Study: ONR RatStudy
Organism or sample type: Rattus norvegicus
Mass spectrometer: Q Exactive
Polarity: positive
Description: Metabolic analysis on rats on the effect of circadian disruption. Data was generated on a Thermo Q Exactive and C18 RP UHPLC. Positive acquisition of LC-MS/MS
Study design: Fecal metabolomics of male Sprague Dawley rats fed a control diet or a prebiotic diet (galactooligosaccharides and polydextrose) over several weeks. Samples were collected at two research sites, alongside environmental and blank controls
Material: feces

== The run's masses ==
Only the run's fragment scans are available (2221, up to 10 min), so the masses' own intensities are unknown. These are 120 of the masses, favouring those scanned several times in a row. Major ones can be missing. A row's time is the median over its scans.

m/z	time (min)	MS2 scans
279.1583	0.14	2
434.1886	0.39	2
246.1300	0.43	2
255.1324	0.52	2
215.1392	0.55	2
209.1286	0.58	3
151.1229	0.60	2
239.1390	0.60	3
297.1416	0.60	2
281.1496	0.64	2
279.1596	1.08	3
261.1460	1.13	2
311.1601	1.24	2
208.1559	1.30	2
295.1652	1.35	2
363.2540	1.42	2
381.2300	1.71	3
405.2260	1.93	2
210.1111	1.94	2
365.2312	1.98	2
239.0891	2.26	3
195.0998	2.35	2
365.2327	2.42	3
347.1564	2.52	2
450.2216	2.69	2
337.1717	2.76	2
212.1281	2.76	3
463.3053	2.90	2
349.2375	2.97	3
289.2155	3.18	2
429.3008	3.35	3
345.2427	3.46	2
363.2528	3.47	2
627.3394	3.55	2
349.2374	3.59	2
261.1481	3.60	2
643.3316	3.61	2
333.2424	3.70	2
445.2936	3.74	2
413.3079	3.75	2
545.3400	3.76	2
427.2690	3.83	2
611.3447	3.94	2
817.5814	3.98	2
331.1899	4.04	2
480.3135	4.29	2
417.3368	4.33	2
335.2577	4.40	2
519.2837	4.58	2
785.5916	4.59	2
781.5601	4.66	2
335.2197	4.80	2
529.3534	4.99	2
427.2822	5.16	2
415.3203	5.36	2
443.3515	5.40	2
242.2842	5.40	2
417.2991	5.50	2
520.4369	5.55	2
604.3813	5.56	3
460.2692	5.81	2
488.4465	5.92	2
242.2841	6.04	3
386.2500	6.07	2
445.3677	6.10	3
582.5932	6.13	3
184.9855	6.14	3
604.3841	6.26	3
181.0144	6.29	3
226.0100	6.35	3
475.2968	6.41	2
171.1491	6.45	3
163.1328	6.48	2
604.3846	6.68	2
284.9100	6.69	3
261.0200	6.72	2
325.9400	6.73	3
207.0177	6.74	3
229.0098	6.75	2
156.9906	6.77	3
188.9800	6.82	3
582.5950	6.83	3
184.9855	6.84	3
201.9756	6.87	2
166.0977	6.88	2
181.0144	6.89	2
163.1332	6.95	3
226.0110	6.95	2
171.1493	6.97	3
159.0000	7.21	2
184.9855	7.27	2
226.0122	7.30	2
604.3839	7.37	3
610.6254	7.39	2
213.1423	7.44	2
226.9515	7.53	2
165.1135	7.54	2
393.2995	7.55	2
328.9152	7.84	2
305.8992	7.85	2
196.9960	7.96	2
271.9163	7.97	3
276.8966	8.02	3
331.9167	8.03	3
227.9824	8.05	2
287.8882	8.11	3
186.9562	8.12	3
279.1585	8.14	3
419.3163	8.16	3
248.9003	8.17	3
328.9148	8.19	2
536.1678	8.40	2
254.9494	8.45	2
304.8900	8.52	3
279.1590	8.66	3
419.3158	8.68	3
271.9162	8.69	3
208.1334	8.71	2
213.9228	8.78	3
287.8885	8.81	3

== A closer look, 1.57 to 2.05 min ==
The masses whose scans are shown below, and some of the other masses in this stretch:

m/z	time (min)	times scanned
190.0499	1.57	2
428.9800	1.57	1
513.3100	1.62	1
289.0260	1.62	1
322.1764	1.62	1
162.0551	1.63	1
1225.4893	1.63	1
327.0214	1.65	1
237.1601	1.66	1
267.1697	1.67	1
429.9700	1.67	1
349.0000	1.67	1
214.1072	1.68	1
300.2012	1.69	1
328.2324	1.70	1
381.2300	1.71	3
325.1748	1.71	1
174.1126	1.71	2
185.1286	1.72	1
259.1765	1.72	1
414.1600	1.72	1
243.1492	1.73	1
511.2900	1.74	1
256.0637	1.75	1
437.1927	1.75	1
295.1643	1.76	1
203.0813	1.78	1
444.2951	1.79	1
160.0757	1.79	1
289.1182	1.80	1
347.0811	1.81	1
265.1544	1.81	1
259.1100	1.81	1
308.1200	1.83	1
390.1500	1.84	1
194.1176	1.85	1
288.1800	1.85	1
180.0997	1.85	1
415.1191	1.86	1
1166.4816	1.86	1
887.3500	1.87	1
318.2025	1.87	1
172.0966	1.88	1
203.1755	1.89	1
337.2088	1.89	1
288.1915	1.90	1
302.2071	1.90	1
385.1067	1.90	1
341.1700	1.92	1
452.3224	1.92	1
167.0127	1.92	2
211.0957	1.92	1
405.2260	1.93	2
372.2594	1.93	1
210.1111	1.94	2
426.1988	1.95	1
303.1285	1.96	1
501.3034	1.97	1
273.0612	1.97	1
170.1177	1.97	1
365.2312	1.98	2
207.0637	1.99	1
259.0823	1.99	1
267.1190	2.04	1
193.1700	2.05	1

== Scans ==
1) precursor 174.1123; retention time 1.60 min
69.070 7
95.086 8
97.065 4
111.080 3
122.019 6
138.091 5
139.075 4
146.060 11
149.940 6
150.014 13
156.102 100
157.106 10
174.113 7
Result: The ion is C8H16NO3+.

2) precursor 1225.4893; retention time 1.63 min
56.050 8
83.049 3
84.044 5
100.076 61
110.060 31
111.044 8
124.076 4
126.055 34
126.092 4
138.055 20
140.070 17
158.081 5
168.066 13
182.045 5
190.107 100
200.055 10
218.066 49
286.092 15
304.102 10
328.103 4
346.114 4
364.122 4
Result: Small ions: 84.044 C4H6NO+, 56.050 C3H6N+. No formula scored well. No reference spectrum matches.

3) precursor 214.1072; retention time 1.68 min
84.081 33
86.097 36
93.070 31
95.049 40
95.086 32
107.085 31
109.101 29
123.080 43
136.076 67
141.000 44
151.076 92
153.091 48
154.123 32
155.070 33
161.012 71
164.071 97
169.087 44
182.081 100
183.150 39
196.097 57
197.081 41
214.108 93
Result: Likely formula C10H15NO4 ([M+H]+, ion C10H16NO4+).

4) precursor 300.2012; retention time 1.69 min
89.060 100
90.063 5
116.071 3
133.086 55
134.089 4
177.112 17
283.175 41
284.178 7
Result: [M+NH4]+ of C12H26O7: Hexaethylene glycol, OCCOCCOCCOCCOCCOCCO. Class: Organooxygen compounds.
Candidates for C12H26O7 [M+NH4]+, with the chance of each:
- Hexaethylene glycol, OCCOCCOCCOCCOCCOCCO 0.94
- none of these 0.06

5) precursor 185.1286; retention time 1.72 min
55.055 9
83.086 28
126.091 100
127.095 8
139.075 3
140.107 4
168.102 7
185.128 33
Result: The ion is C9H17N2O2+.

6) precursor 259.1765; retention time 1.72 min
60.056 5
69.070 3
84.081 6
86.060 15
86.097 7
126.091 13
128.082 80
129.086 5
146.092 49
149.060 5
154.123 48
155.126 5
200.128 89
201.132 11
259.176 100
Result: Likely formula C11H22N4O3 ([M+H]+, ion C11H23N4O3+). Class: Carboxylic acids and derivatives.

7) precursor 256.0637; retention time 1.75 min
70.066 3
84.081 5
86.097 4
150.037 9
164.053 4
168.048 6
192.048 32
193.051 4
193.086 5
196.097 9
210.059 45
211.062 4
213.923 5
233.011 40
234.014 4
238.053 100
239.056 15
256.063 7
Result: Precursor loses H2O to 238.053, CH2O2 to 210.059, CH2O2 + H2O to 192.048. Likely formula C11H13NO4S ([M+H]+, ion C11H14NO4S+).

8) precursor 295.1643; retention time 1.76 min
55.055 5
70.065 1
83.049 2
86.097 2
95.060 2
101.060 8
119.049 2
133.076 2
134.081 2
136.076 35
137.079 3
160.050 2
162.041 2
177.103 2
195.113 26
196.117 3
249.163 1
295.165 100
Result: The ion is C15H23N2O4+.

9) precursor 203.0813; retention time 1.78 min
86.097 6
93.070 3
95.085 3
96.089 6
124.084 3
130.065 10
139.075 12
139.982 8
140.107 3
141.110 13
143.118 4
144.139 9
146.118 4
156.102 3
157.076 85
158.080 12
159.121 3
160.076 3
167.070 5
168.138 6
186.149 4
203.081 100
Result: Likely formula C11H10N2O2 ([M+H]+, ion C11H11N2O2+).

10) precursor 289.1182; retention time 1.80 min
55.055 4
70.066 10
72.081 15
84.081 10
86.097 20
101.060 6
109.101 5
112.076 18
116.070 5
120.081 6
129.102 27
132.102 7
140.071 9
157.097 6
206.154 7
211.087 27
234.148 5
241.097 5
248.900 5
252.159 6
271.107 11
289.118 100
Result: Precursor loses H2O to 271.107. Likely formula C15H16N2O4 ([M+H]+, ion C15H17N2O4+).

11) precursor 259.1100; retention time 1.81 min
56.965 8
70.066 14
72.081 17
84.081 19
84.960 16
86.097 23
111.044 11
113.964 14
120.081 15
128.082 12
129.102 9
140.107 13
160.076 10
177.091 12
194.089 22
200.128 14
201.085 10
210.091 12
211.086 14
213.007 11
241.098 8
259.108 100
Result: Small ions: 120.081 C8H10N+, 86.097 C5H12N+, 84.081 C5H10N+, 72.081 C4H10N+, 70.066 C4H8N+. Often a marker: 120.081 (phenylalanine immonium), 86.097 (leucine or isoleucine immonium), 84.081 (lysine or pipecolate immonium); isomers are possible. No formula scored well. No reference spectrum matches.

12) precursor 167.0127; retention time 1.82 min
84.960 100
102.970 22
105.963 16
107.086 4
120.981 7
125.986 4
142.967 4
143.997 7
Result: Likely inorganic or metal-containing ion.

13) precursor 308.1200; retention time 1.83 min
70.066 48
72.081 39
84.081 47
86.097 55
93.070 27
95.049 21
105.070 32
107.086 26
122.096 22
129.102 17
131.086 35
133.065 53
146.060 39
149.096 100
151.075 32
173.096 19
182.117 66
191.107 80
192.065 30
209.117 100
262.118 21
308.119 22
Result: Small ions: 105.070 C8H9+, 86.097 C5H12N+, 84.081 C5H10N+, 72.081 C4H10N+, 70.066 C4H8N+. Often a marker: 86.097 (leucine or isoleucine immonium), 84.081 (lysine or pipecolate immonium), 70.066 (proline immonium); isomers are possible. No formula scored well. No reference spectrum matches.

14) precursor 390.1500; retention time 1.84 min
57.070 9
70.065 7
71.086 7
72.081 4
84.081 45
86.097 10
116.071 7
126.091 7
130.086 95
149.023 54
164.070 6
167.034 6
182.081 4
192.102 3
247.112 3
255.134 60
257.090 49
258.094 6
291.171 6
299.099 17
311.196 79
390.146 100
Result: Small ions: 116.071 C5H10NO2+, 86.097 C5H12N+, 84.081 C5H10N+, 71.086 C5H11+, 57.070 C4H9+. Often a marker: 84.081 (lysine or pipecolate immonium); isomers are possible. No formula scored well. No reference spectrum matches.

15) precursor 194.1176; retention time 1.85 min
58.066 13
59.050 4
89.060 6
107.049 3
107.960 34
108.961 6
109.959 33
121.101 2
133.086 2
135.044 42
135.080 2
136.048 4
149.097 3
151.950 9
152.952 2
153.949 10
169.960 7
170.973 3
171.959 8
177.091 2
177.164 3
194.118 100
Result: Precursor loses C3H9N to 135.044. Likely formula C11H15NO2 ([M+H]+, ion C11H16NO2+).

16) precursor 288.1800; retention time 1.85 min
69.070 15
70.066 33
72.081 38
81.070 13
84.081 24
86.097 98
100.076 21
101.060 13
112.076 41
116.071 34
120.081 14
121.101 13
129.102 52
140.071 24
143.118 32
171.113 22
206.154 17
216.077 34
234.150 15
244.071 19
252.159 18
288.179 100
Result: Precursor loses 2 H2O to 252.159, 3 H2O to 234.150. Likely formula C14H25NO5 ([M+H]+, ion C14H26NO5+). A better scan would help confirm this.

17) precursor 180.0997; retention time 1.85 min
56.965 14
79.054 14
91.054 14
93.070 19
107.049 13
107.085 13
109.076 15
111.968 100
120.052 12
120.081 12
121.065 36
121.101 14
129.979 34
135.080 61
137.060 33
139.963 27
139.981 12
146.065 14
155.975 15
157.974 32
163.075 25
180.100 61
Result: The ion is C8H15NNaO2+. Another ion of the same compound would help confirm this. Much of the strong signal is not assigned to this ion.

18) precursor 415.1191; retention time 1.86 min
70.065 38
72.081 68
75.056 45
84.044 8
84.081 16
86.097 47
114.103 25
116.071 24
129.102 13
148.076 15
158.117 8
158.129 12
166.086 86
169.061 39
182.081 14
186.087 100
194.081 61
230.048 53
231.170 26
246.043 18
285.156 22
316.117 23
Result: Small ions: 116.071 C5H10NO2+, 86.097 C5H12N+, 75.056 C2H7N2O+, 72.081 C4H10N+, 70.065 C4H8N+. Often a marker: 86.097 (leucine or isoleucine immonium), 70.065 (proline immonium); isomers are possible. No formula scored well. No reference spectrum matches.

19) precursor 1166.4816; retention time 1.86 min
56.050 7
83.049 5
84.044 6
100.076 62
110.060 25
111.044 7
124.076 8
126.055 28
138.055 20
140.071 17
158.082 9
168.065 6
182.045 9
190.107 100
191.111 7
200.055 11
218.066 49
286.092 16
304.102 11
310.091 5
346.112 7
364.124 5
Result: Small ions: 158.082 C7H12NO3+, 84.044 C4H6NO+, 56.050 C3H6N+. No formula scored well. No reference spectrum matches.

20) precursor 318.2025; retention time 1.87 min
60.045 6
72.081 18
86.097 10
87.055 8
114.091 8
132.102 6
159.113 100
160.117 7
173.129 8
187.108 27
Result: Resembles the [M+H]+ spectrum of ValylIsoleucine (CCC(C)C(NC(=O)C(N)C(C)C)C(=O)O, m/z 231.1703); the precursor differs by +C3H5NO2. So [M+H]+ of C14H27N3O5. The scaffold is a hypothesis.

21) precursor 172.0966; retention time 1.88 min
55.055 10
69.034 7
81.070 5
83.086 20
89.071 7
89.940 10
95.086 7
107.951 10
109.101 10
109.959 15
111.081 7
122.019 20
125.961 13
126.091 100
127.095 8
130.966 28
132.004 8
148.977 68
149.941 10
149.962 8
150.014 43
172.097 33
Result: Precursor loses CH2O2 to 126.091. Likely formula C8H13NO3 ([M+H]+, ion C8H14NO3+). Much of the strong signal is not assigned to this ion.

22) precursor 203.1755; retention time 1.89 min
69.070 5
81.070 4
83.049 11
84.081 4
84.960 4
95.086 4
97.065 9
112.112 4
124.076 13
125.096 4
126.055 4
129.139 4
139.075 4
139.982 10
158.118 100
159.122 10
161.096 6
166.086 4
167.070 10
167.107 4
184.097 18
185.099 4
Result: The ion is C10H23N2O2+.

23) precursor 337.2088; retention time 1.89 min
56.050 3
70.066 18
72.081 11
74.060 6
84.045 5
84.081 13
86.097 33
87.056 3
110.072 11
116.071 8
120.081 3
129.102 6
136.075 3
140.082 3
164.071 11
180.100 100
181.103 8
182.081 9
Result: Small ions: 116.071 C5H10NO2+, 86.097 C5H12N+, 84.081 C5H10N+, 72.081 C4H10N+, 70.066 C4H8N+. Often a marker: 86.097 (leucine or isoleucine immonium), 70.066 (proline immonium); isomers are possible. No formula scored well. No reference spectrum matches.

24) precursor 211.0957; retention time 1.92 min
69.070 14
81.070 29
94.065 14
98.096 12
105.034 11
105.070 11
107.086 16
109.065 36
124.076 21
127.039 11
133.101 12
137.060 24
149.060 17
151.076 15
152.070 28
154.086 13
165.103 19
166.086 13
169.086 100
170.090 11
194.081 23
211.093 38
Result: The ion is C11H15O4+.
Candidates for C11H14O4 [M+H]+, with the chance of each:
- C=C1C(=O)OC2C(OC(C)=O)CCCC12 0.05
- CC(=O)OCC1C2CC3OC(=O)C1C3C2 0.03
- 2-acetyl-5-methoxy-6,6-dimethylcyclohex-4-ene-1,3-dione, COC1=CC(=O)C(C(C)=O)C(=O)C1(C)C 0.03
- none of these 0.89

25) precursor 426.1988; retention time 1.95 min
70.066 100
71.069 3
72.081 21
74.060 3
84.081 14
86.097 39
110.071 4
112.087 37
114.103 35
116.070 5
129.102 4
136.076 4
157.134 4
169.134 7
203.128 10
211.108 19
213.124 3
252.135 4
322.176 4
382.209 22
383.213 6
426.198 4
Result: Precursor loses CO2 to 382.209. Small ions: 86.097 C5H12N+, 84.081 C5H10N+, 72.081 C4H10N+, 70.066 C4H8N+. Often a marker: 86.097 (leucine or isoleucine immonium), 70.066 (proline immonium); isomers are possible. No formula scored well. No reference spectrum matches.

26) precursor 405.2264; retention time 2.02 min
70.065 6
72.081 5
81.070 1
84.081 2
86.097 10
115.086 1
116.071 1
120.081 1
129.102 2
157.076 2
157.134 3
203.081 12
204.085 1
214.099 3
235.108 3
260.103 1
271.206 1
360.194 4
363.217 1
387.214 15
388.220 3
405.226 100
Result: Precursor loses H2O to 387.214. Small ions: 157.134 C8H17N2O+, 86.097 C5H12N+, 84.081 C5H10N+, 72.081 C4H10N+, 70.065 C4H8N+. Often a marker: 86.097 (leucine or isoleucine immonium), 84.081 (lysine or pipecolate immonium), 70.065 (proline immonium); isomers are possible. No formula scored well. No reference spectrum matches.

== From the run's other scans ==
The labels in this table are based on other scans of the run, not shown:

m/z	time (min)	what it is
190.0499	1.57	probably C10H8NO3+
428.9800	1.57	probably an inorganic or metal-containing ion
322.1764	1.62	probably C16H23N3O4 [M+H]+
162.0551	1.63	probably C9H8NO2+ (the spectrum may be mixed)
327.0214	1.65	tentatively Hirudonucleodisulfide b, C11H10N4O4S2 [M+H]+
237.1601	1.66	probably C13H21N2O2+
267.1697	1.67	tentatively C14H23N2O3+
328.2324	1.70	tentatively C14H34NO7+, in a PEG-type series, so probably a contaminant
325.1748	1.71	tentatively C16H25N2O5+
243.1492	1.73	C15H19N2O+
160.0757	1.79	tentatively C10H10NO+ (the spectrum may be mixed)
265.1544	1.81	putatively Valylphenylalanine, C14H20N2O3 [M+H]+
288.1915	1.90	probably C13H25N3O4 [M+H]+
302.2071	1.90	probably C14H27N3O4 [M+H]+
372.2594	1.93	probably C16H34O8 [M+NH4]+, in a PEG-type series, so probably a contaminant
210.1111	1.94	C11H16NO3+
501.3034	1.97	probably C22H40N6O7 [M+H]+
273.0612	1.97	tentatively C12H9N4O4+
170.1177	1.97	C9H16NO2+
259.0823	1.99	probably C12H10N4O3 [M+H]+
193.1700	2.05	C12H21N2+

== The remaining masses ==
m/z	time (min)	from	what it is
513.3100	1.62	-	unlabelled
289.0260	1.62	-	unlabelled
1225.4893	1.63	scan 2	unlabelled
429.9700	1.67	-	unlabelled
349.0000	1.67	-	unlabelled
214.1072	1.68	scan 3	probably C10H15NO4 [M+H]+
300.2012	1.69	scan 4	Hexaethylene glycol, C12H26O7 [M+NH4]+, usually a lab contaminant
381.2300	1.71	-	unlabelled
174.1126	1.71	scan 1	C8H16NO3+
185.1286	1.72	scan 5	C9H17N2O2+
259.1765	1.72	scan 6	probably C11H22N4O3 [M+H]+
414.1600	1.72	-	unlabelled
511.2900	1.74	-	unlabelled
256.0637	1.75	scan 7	probably C11H13NO4S [M+H]+
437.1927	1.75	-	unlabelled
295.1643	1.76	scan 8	C15H23N2O4+
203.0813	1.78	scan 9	probably C11H10N2O2 [M+H]+
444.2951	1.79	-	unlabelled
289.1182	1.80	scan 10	probably C15H16N2O4 [M+H]+
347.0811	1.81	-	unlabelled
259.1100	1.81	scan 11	unlabelled
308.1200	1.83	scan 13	unlabelled
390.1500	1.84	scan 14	unlabelled
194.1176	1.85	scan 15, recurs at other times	probably C11H15NO2 [M+H]+ (perhaps background, or a peak's tail)
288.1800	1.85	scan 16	probably C14H25NO5 [M+H]+
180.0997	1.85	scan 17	probably C8H15NNaO2+ (the spectrum may be mixed)
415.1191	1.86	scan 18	unlabelled
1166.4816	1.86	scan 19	unlabelled
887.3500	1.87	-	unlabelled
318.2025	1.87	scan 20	probably C14H27N3O5 [M+H]+
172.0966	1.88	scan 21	probably C8H13NO3 [M+H]+ (the spectrum may be mixed)
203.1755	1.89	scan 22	C10H23N2O2+
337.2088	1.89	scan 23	unlabelled
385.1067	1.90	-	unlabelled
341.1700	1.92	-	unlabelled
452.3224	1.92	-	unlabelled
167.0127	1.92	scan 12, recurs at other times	probably an inorganic or metal-containing ion (perhaps background, or a peak's tail)
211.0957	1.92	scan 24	C11H15O4+
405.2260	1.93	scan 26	unlabelled
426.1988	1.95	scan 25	unlabelled
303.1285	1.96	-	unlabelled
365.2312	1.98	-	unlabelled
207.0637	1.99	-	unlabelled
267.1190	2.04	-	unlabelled